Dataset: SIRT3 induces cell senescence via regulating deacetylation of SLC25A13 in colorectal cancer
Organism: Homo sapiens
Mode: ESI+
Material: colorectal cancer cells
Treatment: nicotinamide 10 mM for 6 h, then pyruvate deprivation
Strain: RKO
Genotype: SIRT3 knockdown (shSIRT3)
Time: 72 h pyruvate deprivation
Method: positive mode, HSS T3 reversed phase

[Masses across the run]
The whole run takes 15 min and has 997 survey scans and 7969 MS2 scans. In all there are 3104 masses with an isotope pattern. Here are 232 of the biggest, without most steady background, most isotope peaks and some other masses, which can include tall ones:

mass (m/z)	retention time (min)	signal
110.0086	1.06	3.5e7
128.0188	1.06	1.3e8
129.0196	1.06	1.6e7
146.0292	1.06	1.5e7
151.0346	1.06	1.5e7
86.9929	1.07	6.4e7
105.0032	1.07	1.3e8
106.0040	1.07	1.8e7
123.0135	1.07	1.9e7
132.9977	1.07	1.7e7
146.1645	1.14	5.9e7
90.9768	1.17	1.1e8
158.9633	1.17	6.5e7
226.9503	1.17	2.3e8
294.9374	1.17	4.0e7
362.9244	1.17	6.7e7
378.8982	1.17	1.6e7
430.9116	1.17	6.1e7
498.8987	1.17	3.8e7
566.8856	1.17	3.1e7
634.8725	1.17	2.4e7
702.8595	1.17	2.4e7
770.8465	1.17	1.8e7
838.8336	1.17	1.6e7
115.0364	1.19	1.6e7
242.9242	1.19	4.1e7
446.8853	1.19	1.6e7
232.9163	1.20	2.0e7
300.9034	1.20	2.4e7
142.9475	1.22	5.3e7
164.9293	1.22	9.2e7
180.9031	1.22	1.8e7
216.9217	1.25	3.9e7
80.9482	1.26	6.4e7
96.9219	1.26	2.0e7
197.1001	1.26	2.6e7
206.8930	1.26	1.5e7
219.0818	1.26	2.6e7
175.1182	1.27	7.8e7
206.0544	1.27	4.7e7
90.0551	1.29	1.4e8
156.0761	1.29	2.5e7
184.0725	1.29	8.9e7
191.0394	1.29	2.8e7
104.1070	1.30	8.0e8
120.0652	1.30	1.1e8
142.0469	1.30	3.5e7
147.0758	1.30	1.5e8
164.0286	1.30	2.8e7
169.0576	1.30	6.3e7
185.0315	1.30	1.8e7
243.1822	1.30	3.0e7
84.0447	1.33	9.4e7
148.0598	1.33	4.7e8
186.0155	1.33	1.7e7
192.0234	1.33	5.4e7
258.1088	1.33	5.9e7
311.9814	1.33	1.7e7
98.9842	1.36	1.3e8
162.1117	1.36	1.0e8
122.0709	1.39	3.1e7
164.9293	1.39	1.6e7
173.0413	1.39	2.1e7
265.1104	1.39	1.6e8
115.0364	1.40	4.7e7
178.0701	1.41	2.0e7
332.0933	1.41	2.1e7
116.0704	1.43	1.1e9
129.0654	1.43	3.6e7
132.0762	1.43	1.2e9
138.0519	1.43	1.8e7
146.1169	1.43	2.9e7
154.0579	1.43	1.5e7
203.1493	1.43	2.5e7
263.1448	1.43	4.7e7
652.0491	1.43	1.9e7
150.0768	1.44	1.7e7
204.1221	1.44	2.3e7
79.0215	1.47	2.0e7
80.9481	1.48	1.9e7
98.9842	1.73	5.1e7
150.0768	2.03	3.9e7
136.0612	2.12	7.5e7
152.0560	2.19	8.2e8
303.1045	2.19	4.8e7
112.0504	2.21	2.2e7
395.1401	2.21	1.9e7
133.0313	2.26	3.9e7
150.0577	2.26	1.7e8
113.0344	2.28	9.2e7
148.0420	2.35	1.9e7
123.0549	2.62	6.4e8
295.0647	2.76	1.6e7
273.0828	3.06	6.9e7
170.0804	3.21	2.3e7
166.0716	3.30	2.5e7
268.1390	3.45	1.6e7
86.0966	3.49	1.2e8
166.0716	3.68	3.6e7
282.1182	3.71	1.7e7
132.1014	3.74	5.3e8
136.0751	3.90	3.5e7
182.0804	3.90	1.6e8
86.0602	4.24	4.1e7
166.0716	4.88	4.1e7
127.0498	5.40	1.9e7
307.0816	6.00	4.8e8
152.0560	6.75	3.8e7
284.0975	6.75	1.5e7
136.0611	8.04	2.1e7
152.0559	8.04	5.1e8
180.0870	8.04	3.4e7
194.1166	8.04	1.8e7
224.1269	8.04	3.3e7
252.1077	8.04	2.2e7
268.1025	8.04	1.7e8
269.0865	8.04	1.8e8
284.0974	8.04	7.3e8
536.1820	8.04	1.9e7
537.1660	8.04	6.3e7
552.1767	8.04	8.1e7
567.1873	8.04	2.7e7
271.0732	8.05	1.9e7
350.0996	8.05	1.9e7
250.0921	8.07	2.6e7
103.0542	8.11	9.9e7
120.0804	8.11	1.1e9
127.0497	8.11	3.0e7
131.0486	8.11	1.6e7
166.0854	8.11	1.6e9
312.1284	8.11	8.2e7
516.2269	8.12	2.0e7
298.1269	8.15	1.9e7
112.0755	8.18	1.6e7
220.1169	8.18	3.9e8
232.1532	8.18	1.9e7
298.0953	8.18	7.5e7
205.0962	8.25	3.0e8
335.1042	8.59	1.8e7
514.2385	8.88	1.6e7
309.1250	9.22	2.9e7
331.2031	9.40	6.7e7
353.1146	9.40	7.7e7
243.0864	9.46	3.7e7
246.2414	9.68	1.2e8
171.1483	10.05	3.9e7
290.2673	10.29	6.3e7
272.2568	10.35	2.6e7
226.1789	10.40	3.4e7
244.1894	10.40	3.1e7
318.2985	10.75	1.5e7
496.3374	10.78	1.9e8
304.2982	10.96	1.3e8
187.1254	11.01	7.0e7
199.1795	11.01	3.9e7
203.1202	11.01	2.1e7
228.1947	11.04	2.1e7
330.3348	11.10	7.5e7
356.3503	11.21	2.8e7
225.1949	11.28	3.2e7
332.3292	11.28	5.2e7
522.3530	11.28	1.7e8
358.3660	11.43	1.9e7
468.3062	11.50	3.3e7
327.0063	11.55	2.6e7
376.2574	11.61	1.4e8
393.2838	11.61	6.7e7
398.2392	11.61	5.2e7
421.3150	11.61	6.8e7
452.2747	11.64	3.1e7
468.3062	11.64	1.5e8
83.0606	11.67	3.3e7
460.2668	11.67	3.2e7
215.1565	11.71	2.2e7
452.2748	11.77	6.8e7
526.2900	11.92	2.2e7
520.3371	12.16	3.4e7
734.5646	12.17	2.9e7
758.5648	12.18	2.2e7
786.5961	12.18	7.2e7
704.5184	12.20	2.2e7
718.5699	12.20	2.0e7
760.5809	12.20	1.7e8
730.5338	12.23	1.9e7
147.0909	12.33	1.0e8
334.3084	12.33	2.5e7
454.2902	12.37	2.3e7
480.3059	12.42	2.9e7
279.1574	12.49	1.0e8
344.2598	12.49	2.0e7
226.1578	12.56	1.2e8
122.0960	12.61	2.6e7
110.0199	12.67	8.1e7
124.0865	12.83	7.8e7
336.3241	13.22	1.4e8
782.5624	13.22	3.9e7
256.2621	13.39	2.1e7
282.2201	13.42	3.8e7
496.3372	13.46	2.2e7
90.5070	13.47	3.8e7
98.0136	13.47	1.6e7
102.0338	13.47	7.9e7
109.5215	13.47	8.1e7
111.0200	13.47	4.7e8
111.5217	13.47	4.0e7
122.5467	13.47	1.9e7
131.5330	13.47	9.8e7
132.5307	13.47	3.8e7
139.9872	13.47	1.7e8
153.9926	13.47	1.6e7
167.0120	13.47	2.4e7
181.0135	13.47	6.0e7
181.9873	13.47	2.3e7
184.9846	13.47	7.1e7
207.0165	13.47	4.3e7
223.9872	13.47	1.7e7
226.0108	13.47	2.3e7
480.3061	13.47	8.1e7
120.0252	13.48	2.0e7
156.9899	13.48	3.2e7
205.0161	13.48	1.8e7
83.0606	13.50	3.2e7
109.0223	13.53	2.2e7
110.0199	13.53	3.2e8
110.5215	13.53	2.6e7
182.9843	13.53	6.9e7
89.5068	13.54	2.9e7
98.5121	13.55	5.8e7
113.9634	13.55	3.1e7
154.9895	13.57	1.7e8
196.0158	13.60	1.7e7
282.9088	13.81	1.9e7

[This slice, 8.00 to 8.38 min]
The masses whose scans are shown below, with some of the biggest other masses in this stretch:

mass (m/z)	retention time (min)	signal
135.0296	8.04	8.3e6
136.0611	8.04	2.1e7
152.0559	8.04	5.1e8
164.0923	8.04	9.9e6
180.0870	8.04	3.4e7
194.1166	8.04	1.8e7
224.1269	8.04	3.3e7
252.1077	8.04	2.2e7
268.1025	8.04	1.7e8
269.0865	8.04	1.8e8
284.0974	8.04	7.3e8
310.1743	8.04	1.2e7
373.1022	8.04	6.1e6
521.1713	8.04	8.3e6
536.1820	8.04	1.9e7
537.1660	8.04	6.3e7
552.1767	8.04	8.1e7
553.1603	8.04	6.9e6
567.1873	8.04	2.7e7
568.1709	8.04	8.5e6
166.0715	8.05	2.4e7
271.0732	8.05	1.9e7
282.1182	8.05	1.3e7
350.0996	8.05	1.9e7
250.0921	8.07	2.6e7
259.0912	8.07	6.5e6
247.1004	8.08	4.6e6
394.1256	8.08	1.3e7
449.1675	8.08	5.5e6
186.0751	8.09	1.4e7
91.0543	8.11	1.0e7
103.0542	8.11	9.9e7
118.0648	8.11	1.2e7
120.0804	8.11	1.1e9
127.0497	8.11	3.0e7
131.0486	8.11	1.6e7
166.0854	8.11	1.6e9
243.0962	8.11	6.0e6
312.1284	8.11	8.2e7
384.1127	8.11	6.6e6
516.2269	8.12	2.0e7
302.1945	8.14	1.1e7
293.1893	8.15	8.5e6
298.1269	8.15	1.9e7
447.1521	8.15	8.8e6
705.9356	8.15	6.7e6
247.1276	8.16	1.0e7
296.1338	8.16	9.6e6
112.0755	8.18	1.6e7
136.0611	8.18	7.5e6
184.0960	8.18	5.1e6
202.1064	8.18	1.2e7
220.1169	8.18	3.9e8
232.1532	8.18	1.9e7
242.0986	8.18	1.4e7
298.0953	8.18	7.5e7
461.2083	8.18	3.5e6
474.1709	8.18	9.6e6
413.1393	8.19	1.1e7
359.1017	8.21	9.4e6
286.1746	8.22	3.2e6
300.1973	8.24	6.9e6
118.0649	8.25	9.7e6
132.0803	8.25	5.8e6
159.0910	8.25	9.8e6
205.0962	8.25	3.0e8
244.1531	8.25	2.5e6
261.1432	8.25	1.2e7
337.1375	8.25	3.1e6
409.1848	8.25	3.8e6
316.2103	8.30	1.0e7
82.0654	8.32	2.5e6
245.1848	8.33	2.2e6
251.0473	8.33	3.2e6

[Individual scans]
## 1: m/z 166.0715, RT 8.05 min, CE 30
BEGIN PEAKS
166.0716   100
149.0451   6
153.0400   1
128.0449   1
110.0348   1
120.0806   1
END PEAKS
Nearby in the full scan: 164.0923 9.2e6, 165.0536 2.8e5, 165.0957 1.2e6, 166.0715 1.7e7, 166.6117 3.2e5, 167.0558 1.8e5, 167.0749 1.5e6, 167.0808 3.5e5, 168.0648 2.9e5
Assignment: C6H8N5O+; most likely C6H7N5O as [M+H]+. No structure assigned.
Fragment ions: 110.0348 C4H4N3O+ (loss of C2H4N2); 149.0451 C6H5N4O+ (loss of NH3); 166.0716 C6H8N5O+ (precursor)
Structure candidates for C6H7N5O [M+H]+, most likely first: 1-Methylguanine, Cn1c(N)nc2nc[nH]c2c1=O, p=0.44; 9-Methylguanine, Cn1cnc2c(O)nc(N)nc21, p=0.07; 6-amino-7-methyl-1H-purin-2-one, Cn1cnc2nc(=O)[nH]c(N)c21, p=0.03; something else, p=0.46

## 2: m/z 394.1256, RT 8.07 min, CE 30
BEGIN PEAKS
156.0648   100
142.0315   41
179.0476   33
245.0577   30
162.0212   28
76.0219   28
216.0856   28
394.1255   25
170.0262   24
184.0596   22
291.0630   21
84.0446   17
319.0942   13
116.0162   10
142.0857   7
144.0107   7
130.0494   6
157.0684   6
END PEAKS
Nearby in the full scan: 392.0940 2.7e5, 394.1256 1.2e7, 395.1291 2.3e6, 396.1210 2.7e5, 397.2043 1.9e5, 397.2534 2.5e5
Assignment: C14H24N3O8S+; most likely C14H23N3O8S as [M+H]+. No structure assigned. Likely class: Carboxylic acids and derivatives.
Fragment ions: 76.0219 C2H6NS+; 84.0446 C4H6NO+; 116.0162 C4H6NOS+; 130.0494 C5H8NO3+; 142.0315 C6H8NOS+; 142.0857 C7H12NO2+; 144.0107 C5H6NO2S+; 156.0648 C7H10NO3+; 162.0212 C5H8NO3S+; 170.0262 C7H8NO2S+; 184.0596 C8H10NO4+; 216.0856 C9H14NO5+; 291.0630 C10H15N2O6S+; 319.0942 C12H19N2O6S+ (loss of C2H5NO2); 394.1255 C14H24N3O8S+ (precursor)
Structure candidates for C14H23N3O8S [M+H]+, most likely first: COC(=O)C(C)NC(CCC(=O)NC(CS)C(=O)NCC(=O)O)C(=O)O (in silico), p=0.12; CC(CC(=O)O)NC(CCC(=O)NC(CS)C(=O)NCC(=O)O)C(=O)O (in silico), p=0.04; something else, p=0.84

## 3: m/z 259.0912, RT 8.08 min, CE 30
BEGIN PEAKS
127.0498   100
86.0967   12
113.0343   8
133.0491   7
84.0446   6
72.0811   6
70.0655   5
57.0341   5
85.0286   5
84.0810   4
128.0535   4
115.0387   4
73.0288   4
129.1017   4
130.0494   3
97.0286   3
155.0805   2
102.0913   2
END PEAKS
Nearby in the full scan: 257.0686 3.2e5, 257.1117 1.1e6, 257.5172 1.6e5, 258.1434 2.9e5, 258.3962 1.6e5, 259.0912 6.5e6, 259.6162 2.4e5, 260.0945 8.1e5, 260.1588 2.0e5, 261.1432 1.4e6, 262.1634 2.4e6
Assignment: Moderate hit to 5-Methyluridine, Cc1cn(C2OC(CO)C(O)C2O)c(=O)[nH]c1=O; C10H14N2O6 as [M+H]+. The formula is firmer than the structure. Compound class: Nucleosides, nucleotides, and analogues / Pyrimidine nucleosides.
Fragment ions: 57.0341 C3H5O+; 73.0288 C3H5O2+; 84.0446 C4H6NO+; 85.0286 C4H5O2+; 97.0286 C5H5O2+; 115.0387 C5H7O3+; 127.0498 C5H7N2O2+; 133.0491 C5H9O4+

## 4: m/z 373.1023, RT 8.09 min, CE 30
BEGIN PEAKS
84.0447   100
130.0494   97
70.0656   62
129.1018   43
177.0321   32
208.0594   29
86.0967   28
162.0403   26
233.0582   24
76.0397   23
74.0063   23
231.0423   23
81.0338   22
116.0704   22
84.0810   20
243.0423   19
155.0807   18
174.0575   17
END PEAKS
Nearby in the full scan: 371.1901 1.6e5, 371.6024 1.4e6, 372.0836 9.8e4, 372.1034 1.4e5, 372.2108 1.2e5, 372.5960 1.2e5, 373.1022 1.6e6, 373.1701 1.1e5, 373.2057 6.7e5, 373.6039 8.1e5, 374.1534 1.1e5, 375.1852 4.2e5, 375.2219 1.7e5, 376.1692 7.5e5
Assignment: Likely multiply charged ion. Another ion of the same compound would help confirm this. The spectrum may be mixed.

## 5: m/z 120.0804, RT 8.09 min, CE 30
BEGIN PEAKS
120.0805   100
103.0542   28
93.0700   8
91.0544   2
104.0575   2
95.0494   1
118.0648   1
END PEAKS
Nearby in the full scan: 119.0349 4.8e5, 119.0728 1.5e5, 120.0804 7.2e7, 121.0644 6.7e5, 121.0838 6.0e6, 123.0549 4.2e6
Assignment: Ion formula C8H10N+; adduct and structure open. Possibly formed in the source.
Fragment ions: 91.0544 C7H7+ (loss of CH3N); 93.0700 C7H9+ (loss of HCN); 103.0542 C8H7+ (loss of NH3); 120.0805 C8H10N+ (precursor)

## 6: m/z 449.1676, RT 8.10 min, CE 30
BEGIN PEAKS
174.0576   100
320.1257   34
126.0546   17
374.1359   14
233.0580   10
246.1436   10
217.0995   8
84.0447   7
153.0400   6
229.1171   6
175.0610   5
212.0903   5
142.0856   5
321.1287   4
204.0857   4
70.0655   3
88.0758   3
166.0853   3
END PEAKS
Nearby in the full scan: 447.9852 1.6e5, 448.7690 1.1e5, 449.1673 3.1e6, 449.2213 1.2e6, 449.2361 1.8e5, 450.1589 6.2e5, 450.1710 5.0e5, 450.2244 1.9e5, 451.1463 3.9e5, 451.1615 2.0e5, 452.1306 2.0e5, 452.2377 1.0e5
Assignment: Mass differences fit C5H7NO3 to 320.1257. Small ions: 126.0546 C6H8NO2+, 84.0447 C4H6NO+.

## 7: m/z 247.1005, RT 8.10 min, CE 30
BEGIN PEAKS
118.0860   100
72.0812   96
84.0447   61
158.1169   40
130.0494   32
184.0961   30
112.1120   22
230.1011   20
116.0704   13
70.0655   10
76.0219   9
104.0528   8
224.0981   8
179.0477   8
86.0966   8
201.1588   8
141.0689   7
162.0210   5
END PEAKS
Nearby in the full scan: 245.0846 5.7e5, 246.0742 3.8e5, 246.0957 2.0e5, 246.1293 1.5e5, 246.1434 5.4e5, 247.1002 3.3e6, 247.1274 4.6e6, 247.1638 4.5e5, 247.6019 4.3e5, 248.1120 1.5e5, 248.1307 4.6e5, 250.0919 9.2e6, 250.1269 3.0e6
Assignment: Not annotated. The spectrum may be mixed.

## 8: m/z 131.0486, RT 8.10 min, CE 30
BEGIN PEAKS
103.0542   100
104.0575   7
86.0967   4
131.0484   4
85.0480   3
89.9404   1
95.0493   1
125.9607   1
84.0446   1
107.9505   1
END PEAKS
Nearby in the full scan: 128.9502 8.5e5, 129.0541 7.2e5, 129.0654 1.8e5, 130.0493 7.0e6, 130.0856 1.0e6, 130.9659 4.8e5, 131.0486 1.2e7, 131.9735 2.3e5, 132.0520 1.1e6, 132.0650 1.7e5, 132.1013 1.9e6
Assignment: Ion formula C9H7O+; adduct and structure open.
Fragment ions: 103.0542 C8H7+ (loss of CO); 131.0484 C9H7O+ (precursor)

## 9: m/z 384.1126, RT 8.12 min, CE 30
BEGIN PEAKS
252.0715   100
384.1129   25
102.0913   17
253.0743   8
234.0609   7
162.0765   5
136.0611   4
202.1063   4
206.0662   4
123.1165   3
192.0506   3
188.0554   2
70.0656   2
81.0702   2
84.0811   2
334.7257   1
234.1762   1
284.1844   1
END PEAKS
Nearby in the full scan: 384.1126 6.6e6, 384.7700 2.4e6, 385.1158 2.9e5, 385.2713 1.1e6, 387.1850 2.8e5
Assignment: Formula C14H17N5O8, ion [M+H]+. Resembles S-N6-succinyladenosine (O=C(O)CC(Nc1ncnc2c1ncn2C1OC(CO)C(O)C1O)C(=O)O) but not peak for peak; possibly an isomer. (Nucleosides, nucleotides, and analogues / Purine nucleosides).
Fragment ions: 188.0554 C7H10NO5+; 384.1129 C14H18N5O8+ (precursor)

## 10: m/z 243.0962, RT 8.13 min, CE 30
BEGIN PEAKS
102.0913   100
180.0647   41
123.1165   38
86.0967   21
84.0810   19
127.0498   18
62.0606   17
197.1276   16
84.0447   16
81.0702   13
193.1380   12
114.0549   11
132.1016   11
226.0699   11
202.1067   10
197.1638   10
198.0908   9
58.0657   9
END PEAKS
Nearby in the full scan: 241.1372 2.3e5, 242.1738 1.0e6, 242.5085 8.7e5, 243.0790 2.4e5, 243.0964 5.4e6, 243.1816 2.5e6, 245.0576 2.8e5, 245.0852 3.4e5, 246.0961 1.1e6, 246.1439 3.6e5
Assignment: C10H15N2O5+; most likely C10H14N2O5 as [M+H]+. No structure assigned.
Fragment ions: 58.0657 C3H8N+; 62.0606 C2H8NO+; 81.0702 C6H9+; 84.0447 C4H6NO+; 84.0810 C5H10N+; 86.0967 C5H12N+; 102.0913 C5H12NO+; 114.0549 C5H8NO2+; 123.1165 C9H15+; 127.0498 C5H7N2O2+; 180.0647 C9H10NO3+ (loss of CH5NO2); 226.0699 C10H12NO5+ (loss of NH3)
Structure candidates for C10H14N2O5 [M+H]+, most likely first: Thymidine, Cc1cn(C2CC(O)C(CO)O2)c(=O)[nH]c1=O, p=0.12; something else, p=0.88

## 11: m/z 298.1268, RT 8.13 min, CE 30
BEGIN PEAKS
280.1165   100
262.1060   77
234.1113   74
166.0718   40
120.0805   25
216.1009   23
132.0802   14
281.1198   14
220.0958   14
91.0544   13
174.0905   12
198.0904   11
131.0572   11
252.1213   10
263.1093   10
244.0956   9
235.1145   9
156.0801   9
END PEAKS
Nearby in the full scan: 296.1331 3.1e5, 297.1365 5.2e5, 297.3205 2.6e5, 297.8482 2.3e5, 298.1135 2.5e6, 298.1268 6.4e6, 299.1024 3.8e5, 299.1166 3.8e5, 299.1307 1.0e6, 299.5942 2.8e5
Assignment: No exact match. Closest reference: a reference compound, O=CC(NC(Cc1ccccc1)C(=O)O)C(O)C(O)C(O)CO ([M+H]+ 328.1391), shifted by -30.0106 (-CH2O). That gives C14H19NO6 ([M+H]+). The scaffold is a hypothesis.
Fragment ions: 91.0544 C7H7+; 120.0805 C8H10N+; 132.0802 C9H10N+; 156.0801 C11H10N+; 174.0905 C11H12NO+; 198.0904 C13H12NO+; 216.1009 C13H14NO2+; 220.0958 C12H14NO3+ (loss of C2H6O3); 234.1113 C13H16NO3+ (loss of CH2O2 + H2O); 244.0956 C14H14NO3+ (loss of 3 H2O); 262.1060 C14H16NO4+ (loss of 2 H2O); 280.1165 C14H18NO5+ (loss of H2O)

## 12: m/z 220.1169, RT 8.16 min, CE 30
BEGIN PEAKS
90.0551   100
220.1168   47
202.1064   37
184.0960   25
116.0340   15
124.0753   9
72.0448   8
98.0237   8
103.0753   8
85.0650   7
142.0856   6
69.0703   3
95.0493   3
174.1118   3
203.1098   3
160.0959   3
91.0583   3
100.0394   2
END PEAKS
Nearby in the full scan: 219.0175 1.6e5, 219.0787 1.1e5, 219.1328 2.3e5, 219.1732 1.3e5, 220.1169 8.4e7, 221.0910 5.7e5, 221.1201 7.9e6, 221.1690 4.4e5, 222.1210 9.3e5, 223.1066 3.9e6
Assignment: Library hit: pantothenic acid; C9H17NO5; [M+H]+; OCC(C)(C)C(O)C(=O)NCCC(=O)O.
Fragment ions: 69.0703 C5H9+; 72.0448 C3H6NO+; 85.0650 C5H9O+; 90.0551 C3H8NO2+; 95.0493 C6H7O+; 98.0237 C4H4NO2+; 100.0394 C4H6NO2+; 103.0753 C5H11O2+ (piece *C(O)C(C)(C)CO); 116.0340 C4H6NO3+ (piece *C(=O)NCCC(=O)O); 124.0753 C7H10NO+; 142.0856 C7H12NO2+ (loss of C2H6O3); 160.0959 C7H14NO3+ (piece *CNC(=O)C(O)C(C)(C)CO); 174.1118 C8H16NO3+ (loss of CH2O2); 184.0960 C9H14NO3+ (loss of 2 H2O); 202.1064 C9H16NO4+ (loss of H2O); 220.1168 C9H18NO5+ (precursor)

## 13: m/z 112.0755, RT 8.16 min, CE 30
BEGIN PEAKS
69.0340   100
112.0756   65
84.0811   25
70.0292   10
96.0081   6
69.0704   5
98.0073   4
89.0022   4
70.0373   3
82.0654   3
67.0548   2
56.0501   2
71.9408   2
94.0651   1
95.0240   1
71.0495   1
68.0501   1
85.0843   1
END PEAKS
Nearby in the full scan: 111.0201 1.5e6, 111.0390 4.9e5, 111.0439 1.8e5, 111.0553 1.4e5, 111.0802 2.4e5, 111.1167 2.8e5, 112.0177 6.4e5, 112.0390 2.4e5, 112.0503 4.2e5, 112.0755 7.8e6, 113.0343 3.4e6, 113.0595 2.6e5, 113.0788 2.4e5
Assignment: Ion formula C6H10NO+; adduct and structure open.
Fragment ions: 69.0340 C4H5O+ (loss of C2H5N); 69.0704 C5H9+ (loss of HNCO); 70.0292 C3H4NO+ (loss of C3H6); 84.0811 C5H10N+ (loss of CO); 112.0756 C6H10NO+ (precursor)

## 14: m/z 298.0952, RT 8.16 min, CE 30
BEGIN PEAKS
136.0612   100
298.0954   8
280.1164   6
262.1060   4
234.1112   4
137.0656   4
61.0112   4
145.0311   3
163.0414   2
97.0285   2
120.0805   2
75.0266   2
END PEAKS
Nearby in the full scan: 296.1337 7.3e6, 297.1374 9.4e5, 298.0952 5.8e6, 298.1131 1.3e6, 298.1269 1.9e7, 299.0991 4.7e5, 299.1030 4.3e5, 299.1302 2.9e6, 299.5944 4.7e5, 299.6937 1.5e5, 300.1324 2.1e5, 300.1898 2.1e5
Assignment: Putatively 5'-methylthioadenosine (C11H15N5O3S, [M+H]+): CSCC1OC(n2cnc3c(N)ncnc32)C(O)C1O.
Fragment ions: 61.0112 C2H5S+; 75.0266 C3H7S+; 97.0285 C5H5O2+; 136.0612 C5H6N5+ protonated adenine; 145.0311 C6H9O2S+; 163.0414 C6H11O3S+ (piece *C1OC(CSC)C(O)C1O); 298.0954 C11H16N5O3S+ (precursor)

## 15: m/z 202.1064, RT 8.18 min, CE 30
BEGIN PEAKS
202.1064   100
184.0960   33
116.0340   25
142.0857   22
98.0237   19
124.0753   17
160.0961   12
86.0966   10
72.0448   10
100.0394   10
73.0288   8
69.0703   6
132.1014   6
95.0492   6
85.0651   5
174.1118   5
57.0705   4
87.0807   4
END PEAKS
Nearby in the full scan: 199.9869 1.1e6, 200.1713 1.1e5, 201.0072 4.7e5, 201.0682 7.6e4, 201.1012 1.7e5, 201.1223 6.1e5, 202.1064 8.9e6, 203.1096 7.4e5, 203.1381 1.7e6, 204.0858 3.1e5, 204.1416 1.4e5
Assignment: Elutes with scan 12, and the two masses fit one molecule, C9H17NO5, as [M+H]+ there and [M+H-H2O]+ here. So this ion is probably C9H16NO4+.
Fragment ions: 57.0705 C4H9+; 69.0703 C5H9+; 72.0448 C3H6NO+; 73.0288 C3H5O2+; 85.0651 C5H9O+; 86.0966 C5H12N+; 87.0807 C5H11O+; 95.0492 C6H7O+; 98.0237 C4H4NO2+; 100.0394 C4H6NO2+; 116.0340 C4H6NO3+ (loss of C5H10O); 124.0753 C7H10NO+ (loss of C2H6O3); 132.1014 C6H14NO2+ (loss of C3H2O2); 142.0857 C7H12NO2+ (loss of C2H4O2); 160.0961 C7H14NO3+ (loss of C2H2O); 174.1118 C8H16NO3+ (loss of CO); 184.0960 C9H14NO3+ (loss of H2O); 202.1064 C9H16NO4+ (precursor)

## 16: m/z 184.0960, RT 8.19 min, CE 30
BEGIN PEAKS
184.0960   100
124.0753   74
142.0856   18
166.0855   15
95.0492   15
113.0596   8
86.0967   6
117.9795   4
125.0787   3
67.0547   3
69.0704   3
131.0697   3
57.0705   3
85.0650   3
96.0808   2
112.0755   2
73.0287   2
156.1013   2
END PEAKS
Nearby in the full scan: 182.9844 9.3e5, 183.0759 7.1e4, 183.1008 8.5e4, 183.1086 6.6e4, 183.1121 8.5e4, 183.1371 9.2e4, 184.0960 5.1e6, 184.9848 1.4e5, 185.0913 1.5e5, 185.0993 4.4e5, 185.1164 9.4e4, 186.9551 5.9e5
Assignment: Comes out with scan 12, and together they fit one molecule, C9H17NO5, as [M+H]+ there and [M+H-2H2O]+ here. The ion is then C9H14NO3+.
Fragment ions: 57.0705 C4H9+; 67.0547 C5H7+; 69.0704 C5H9+; 86.0967 C5H12N+ (loss of C4H2O3); 95.0492 C6H7O+ (loss of C3H7NO2); 113.0596 C6H9O2+ (loss of C3H5NO); 124.0753 C7H10NO+ (loss of C2H4O2); 131.0697 C6H11O3+ (loss of C3H3N); 142.0856 C7H12NO2+ (loss of C2H2O); 166.0855 C9H12NO2+ (loss of H2O); 184.0960 C9H14NO3+ (precursor)

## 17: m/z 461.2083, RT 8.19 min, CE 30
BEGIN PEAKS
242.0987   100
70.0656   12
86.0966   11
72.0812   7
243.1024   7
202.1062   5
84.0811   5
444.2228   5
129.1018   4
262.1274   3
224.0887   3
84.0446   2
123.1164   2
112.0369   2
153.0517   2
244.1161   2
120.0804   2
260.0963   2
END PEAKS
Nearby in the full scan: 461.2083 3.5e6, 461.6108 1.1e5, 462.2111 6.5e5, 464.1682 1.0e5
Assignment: Appears at about the same time as scan 12, and the two masses fit one molecule, C9H17NO5, as [M+H]+ there and [2M+Na]+ here. The ion is then C18H34N2NaO10+.
Fragment ions: 70.0656 C4H8N+; 72.0812 C4H10N+; 84.0811 C5H10N+; 86.0966 C5H12N+; 129.1018 C6H13N2O+; 202.1062 C9H16NO4+; 242.0987 C9H17NNaO5+

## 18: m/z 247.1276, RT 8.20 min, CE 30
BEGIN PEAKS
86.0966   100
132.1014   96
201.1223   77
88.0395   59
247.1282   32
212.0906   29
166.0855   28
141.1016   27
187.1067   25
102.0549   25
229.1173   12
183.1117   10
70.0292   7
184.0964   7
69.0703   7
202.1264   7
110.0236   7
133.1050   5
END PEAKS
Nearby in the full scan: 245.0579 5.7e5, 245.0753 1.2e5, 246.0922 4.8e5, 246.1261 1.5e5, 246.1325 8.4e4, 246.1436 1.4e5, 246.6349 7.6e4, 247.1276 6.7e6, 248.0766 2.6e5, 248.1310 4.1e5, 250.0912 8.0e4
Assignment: C10H19N2O5+; most likely C10H18N2O5 as [M+H]+. No structure assigned.
Fragment ions: 69.0703 C5H9+; 70.0292 C3H4NO+; 86.0966 C5H12N+; 88.0395 C3H6NO2+; 102.0549 C4H8NO2+; 110.0236 C5H4NO2+; 132.1014 C6H14NO2+; 141.1016 C7H13N2O+; 166.0855 C9H12NO2+; 183.1117 C9H15N2O2+ (loss of CH2O2 + H2O); 184.0964 C9H14NO3+ (loss of CH5NO2); 187.1067 C8H15N2O3+ (loss of C2H4O2); 201.1223 C9H17N2O3+ (loss of CH2O2); 212.0906 C10H14NO4+ (loss of H2O + NH3); 229.1173 C10H17N2O4+ (loss of H2O); 247.1282 C10H19N2O5+ (precursor)
Structure candidates for C10H18N2O5 [M+H]+, most likely first: beta-Aspartylleucine, CC(C)CC(NC(=O)CC(N)C(=O)O)C(=O)O, p=0.43; Asp-Ile, CCC(C)C(NC(=O)C(N)CC(=O)O)C(=O)O, p=0.03; something else, p=0.54

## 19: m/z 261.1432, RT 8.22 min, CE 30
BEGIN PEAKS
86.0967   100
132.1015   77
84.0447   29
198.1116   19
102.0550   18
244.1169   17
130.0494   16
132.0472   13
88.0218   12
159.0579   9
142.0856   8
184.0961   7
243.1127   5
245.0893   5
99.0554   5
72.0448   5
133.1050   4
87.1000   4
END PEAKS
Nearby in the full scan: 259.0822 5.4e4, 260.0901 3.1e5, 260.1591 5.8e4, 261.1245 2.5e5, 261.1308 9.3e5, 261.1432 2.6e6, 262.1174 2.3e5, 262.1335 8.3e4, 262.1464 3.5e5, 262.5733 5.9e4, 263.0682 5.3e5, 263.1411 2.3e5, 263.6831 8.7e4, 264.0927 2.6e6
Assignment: Formula C11H20N2O5, ion [M+H]+. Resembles gamma-Glutamylleucine (OC(CCC(N)C(=O)O)=NC(CC(C)C)C(=O)O) but not peak for peak; possibly an isomer. Class: Carboxylic acids and derivatives.
Fragment ions: 84.0447 C4H6NO+; 86.0967 C5H12N+; 102.0550 C4H8NO2+; 130.0494 C5H8NO3+; 132.1015 C6H14NO2+; 198.1116 C10H16NO3+ (loss of CH5NO2); 244.1169 C11H18NO5+ (loss of NH3)

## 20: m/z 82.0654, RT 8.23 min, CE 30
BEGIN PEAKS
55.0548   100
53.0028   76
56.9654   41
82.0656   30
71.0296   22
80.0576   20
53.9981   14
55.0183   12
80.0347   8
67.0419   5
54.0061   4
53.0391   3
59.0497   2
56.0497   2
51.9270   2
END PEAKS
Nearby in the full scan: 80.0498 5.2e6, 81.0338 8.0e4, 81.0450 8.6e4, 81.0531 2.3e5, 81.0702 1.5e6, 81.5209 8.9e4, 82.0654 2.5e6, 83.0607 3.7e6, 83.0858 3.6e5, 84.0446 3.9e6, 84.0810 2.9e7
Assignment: Mass differences fit HCN to 55.0548.

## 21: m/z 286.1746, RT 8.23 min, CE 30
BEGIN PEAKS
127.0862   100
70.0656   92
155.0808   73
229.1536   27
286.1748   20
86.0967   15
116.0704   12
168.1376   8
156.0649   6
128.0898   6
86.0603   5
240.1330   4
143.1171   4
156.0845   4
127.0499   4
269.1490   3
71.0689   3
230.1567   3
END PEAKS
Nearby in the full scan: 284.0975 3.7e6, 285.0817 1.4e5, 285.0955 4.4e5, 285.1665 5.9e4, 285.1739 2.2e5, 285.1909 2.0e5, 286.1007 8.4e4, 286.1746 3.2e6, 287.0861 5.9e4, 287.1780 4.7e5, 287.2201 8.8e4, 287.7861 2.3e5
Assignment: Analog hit: diprotin A | CCC(C)C(N)C(=O)N1CCCC1C(=O)NC(C(=O)O)C(C)CC | [M+H]+ | delta -56.0626 | -C4H8. Formula C13H23N3O4, [M+H]+. The scaffold is a hypothesis.
Fragment ions: 70.0656 C4H8N+; 86.0967 C5H12N+; 116.0704 C5H10NO2+; 127.0862 C6H11N2O+; 155.0808 C7H11N2O2+; 229.1536 C11H21N2O3+ (loss of C2H3NO); 286.1748 C13H24N3O4+ (precursor)

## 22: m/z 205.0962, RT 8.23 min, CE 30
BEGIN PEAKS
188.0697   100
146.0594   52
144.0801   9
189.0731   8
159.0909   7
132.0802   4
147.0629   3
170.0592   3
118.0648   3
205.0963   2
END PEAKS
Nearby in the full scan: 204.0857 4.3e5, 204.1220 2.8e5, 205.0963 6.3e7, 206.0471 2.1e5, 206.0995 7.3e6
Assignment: Neutral formula C11H12N2O2 ([M+H]+); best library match Tryptophan, SMILES NC(Cc1c[nH]c2ccccc12)C(=O)O. The spectrum does not separate it from O=C(O)CNCc1c[nH]c2ccccc12. Class: Indoles and derivatives.
Fragment ions: 118.0648 C8H8N+ (loss of C3H5NO2); 132.0802 C9H10N+ (loss of C2H3NO2); 144.0801 C10H10N+ (loss of CH3NO2); 146.0594 C9H8NO+ (loss of C2H5NO); 159.0909 C10H11N2+ (loss of CH2O2); 170.0592 C11H8NO+ (loss of H2O + NH3); 188.0697 C11H10NO2+ (loss of NH3); 205.0963 C11H13N2O2+ (precursor)

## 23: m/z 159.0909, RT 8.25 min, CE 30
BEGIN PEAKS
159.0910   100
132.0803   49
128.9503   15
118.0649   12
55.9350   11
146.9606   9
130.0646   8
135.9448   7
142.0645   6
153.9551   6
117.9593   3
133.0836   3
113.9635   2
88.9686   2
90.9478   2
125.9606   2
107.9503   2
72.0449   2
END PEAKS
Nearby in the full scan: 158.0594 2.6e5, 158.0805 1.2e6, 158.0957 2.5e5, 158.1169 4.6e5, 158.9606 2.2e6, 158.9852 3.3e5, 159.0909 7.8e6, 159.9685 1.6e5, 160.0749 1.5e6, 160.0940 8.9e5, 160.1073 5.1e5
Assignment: Ion formula C10H11N2+; adduct and structure open.
Fragment ions: 118.0649 C8H8N+ (loss of C2H3N); 130.0646 C9H8N+ (loss of CH3N); 132.0803 C9H10N+ (loss of HCN); 142.0645 C10H8N+ (loss of NH3); 159.0910 C10H11N2+ (precursor)

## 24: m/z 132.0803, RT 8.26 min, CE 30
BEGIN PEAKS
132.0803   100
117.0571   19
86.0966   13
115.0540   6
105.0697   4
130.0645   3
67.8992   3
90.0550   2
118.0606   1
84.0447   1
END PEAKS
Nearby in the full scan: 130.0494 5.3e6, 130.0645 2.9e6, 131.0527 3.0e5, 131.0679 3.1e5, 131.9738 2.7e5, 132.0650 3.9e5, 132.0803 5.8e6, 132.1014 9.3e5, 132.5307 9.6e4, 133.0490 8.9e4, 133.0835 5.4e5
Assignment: Elutes with scan 23, whose fragments include this mass, so it may be a piece broken off in the ion source. Without that clue: Ion formula C9H10N+; adduct and structure open. Likely class: Indoles and derivatives.
Fragment ions: 105.0697 C8H9+ (loss of HCN); 115.0540 C9H7+ (loss of NH3); 117.0571 C8H7N+•; 132.0803 C9H10N+ (precursor)

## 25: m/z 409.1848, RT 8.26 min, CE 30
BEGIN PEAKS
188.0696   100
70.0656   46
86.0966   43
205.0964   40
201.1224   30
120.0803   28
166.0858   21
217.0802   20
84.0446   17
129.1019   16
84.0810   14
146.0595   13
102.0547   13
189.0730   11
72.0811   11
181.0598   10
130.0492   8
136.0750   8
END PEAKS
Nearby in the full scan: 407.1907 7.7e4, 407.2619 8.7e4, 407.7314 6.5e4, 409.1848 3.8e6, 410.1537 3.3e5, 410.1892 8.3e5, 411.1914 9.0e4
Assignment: Comes out with scan 22, and the two masses fit one molecule, C11H12N2O2, as [M+H]+ there and [2M+H]+ here. The ion is then C22H25N4O4+.
Fragment ions: 70.0656 C4H8N+; 72.0811 C4H10N+; 84.0446 C4H6NO+; 84.0810 C5H10N+; 86.0966 C5H12N+; 102.0547 C4H8NO2+; 120.0803 C8H10N+; 129.1019 C6H13N2O+; 130.0492 C5H8NO3+; 136.0750 C8H10NO+; 146.0595 C9H8NO+; 166.0858 C9H12NO2+; 181.0598 C8H9N2O3+; 188.0696 C11H10NO2+; 201.1224 C9H17N2O3+; 205.0964 C11H13N2O2+
Structure candidates, most likely first: Tryptophan, NC(Cc1c[nH]c2ccccc12)C(=O)O as [2M+H]+, p=0.25; NCC(=O)NC(Cc1ccccc1)C(=O)NC(Cc1c[nH]c2ccccc12)C(=O)O as [M+H]+, p=0.09; something else, p=0.66

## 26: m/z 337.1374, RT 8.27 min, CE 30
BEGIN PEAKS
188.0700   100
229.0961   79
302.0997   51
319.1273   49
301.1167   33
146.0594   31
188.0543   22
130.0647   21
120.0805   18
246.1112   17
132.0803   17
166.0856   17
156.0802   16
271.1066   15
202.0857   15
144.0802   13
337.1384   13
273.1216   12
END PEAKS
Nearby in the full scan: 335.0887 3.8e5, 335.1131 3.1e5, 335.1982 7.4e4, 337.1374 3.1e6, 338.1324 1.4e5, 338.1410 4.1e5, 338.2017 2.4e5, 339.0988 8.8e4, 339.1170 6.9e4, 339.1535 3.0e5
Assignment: C16H21N2O6+; most likely C16H20N2O6 as [M+H]+. No structure assigned.
Fragment ions: 120.0805 C8H10N+; 130.0647 C9H8N+; 132.0803 C9H10N+; 144.0802 C10H10N+; 146.0594 C9H8NO+; 156.0802 C11H10N+; 166.0856 C9H12NO2+; 188.0543 C7H10NO5+; 188.0700 C11H10NO2+; 202.0857 C12H12NO2+; 229.0961 C13H13N2O2+; 246.1112 C14H16NO3+ (loss of C2H5NO3); 271.1066 C15H15N2O3+; 319.1273 C16H19N2O5+ (loss of H2O); 337.1384 C16H21N2O6+ (precursor)
Structure candidates for C16H20N2O6 [M+H]+, most likely first: NC(Cc1cn(C2OCC(O)C(O)C2O)c2ccccc12)C(=O)O, p=0.08; NC(Cc1c(C2OCC(O)C(O)C2O)[nH]c2ccccc12)C(=O)O, p=0.08; NC(Cc1cn(C2OC(CO)C(O)C2O)c2ccccc12)C(=O)O (in silico), p=0.05; O=C(O)C1Cc2c([nH]c3ccccc23)C(C(O)C(O)C(O)CO)N1, p=0.05; something else, p=0.74

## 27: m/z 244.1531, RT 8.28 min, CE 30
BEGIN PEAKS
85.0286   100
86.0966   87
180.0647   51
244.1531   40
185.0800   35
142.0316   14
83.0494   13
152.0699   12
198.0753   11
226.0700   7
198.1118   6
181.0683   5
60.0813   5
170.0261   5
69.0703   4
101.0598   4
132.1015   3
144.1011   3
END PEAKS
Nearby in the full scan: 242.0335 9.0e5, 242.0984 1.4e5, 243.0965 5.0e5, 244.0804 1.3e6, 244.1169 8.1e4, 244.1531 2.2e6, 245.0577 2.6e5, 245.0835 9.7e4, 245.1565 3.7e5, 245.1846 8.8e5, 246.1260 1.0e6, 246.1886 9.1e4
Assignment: CAR 5:1, C12H21NO4, [M+H]+; acylcarnitine by its class-specific fragments.
Fragment ions: 60.0813 C3H10N+; 69.0703 C5H9+; 83.0494 C5H7O+; 85.0286 C4H5O2+; 86.0966 C5H12N+; 185.0800 C9H13O4+ (loss of C3H9N); 198.1118 C10H16NO3+ (loss of C2H6O); 244.1531 C12H22NO4+ (precursor)

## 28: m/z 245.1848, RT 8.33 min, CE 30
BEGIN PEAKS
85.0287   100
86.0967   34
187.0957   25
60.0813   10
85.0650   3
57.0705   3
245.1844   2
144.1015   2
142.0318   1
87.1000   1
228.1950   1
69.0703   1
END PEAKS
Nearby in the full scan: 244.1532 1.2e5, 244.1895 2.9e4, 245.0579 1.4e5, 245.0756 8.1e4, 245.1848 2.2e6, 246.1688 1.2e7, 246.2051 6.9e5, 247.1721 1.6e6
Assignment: Ion formula C12H25N2O3+; adduct and structure open.
Fragment ions: 60.0813 C3H10N+; 85.0287 C4H5O2+; 86.0967 C5H12N+; 245.1844 C12H25N2O3+ (precursor)

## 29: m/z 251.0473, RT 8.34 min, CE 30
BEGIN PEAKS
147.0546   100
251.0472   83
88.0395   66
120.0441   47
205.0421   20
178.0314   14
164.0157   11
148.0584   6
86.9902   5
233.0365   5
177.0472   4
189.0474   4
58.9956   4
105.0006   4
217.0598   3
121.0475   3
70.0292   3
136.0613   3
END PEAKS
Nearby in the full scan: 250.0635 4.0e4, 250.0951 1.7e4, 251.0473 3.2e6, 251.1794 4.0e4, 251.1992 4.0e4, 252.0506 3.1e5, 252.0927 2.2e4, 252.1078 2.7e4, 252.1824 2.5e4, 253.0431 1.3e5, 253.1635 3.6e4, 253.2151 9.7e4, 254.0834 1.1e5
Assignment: C11H11N2O3S+; most likely C11H10N2O3S as [M+H]+. No structure assigned.
Fragment ions: 86.9902 C3H3OS+; 88.0395 C3H6NO2+; 120.0441 C7H6NO+; 147.0546 C8H7N2O+; 164.0157 C8H6NOS+ (loss of C3H5NO2); 177.0472 C9H9N2S+ (loss of C2H2O3); 178.0314 C9H8NOS+ (loss of C2H3NO2); 189.0474 C10H9N2S+ (loss of CH2O3); 205.0421 C10H9N2OS+ (loss of CH2O2); 251.0472 C11H11N2O3S+ (precursor)
Structure candidates for C11H10N2O3S [M+H]+, most likely first: O=C(O)C1CSC2(N1)C(=O)Nc1ccccc12, p=0.26; O=C(O)C1CSC2Nc3ccccc3C(=O)N21 (in silico), p=0.09; something else, p=0.65

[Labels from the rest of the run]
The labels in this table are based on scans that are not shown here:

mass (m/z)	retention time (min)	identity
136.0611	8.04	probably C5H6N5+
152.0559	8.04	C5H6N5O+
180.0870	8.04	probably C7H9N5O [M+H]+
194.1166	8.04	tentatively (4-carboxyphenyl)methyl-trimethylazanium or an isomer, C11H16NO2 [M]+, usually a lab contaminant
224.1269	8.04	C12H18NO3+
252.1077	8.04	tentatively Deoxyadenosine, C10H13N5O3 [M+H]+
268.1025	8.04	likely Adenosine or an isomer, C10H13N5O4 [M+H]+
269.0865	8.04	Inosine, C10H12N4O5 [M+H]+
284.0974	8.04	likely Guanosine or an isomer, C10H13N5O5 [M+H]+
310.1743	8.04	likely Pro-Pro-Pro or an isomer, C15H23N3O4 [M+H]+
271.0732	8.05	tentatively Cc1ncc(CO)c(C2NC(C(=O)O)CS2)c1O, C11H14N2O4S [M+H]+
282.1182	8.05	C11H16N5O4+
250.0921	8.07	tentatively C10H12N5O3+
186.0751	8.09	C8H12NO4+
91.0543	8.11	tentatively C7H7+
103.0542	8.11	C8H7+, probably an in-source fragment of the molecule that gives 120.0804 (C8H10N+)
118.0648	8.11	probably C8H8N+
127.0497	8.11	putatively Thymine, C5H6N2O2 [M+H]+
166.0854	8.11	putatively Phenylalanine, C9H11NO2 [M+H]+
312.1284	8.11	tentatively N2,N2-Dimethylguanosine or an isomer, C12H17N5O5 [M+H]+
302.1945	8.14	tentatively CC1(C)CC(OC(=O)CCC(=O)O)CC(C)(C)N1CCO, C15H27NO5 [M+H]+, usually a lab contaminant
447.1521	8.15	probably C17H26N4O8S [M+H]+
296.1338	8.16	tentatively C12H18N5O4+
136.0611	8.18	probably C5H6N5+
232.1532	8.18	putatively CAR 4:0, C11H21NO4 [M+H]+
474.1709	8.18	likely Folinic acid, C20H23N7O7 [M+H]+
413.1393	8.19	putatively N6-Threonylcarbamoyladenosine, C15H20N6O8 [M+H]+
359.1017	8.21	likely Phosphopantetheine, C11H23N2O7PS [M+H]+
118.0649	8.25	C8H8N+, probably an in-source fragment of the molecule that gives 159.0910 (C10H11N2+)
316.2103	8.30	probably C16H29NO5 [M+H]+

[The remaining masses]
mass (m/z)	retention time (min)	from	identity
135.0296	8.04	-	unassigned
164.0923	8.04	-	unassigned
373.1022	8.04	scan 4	probably a multiply charged ion
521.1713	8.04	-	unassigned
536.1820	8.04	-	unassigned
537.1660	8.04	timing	probably [2M+H]+ of the molecule that gives 269.0865 (Inosine)
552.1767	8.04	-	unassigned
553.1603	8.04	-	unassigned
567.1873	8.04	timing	probably [2M+H]+ of the molecule that gives 284.0974 (likely Guanosine or an isomer)
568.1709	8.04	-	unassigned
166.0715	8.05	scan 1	probably C6H7N5O [M+H]+
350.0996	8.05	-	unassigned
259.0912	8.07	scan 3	tentatively 5-Methyluridine or an isomer, C10H14N2O6 [M+H]+
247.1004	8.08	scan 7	unassigned
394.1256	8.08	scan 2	probably C14H23N3O8S [M+H]+
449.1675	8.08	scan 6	unassigned
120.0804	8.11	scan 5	C8H10N+
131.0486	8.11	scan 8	C9H7O+
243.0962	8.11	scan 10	probably C10H14N2O5 [M+H]+
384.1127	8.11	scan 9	tentatively S-N6-succinyladenosine or an isomer, C14H17N5O8 [M+H]+
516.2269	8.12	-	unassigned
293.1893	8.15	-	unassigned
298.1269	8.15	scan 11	probably C14H19NO6 [M+H]+
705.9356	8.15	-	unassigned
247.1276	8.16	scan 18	probably C10H18N2O5 [M+H]+
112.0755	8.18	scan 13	C6H10NO+
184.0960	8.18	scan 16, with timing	probably [M+H-2H2O]+ of the molecule that gives 220.1169 (putatively pantothenic acid)
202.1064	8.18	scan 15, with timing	probably [M+H-H2O]+ of the molecule that gives 220.1169 (putatively pantothenic acid)
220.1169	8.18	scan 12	putatively pantothenic acid, C9H17NO5 [M+H]+
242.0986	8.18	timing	probably [M+Na]+ of the molecule that gives 220.1169 (putatively pantothenic acid)
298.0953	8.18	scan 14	putatively 5'-methylthioadenosine, C11H15N5O3S [M+H]+
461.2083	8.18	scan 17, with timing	probably [2M+Na]+ of the molecule that gives 220.1169 (putatively pantothenic acid)
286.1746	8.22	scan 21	probably C13H23N3O4 [M+H]+
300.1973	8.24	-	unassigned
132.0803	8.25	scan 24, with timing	C9H10N+, probably an in-source fragment of the molecule that gives 337.1375 (C16H20N2O6)
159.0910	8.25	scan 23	C10H11N2+
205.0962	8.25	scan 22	putatively Tryptophan or an isomer, C11H12N2O2 [M+H]+
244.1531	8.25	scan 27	CAR 5:1, C12H21NO4 [M+H]+
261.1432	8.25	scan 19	tentatively gamma-Glutamylleucine or an isomer, C11H20N2O5 [M+H]+
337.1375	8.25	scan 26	probably C16H20N2O6 [M+H]+
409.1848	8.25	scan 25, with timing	probably [2M+H]+ of the molecule that gives 205.0962 (putatively Tryptophan or an isomer)
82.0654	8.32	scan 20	unassigned
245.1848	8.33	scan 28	C12H25N2O3+
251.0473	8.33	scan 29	probably C11H10N2O3S [M+H]+

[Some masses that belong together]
- At 8.04 min, 2 masses probably come from one molecule, likely Guanosine or an isomer (C10H13N5O5): 284.0974 [M+H]+ and 567.1873 [2M+H]+.
- At 8.04 min, 2 masses probably come from one molecule, Inosine (C10H12N4O5): 269.0865 [M+H]+ and 537.1660 [2M+H]+.
- At 8.18 min, 5 masses probably come from one molecule, putatively pantothenic acid (C9H17NO5): 220.1169 [M+H]+, 242.0986 [M+Na]+, 202.1064 [M+H-H2O]+, 184.0960 [M+H-2H2O]+ and 461.2083 [2M+Na]+.
- At 8.25 min, 2 masses probably come from one molecule, putatively Tryptophan or an isomer (C11H12N2O2): 205.0962 [M+H]+ and 409.1848 [2M+H]+.
- At 8.25 min, 2 masses probably come from one molecule, C16H20N2O6: 337.1375 [M+H]+ and 132.0803 fragment.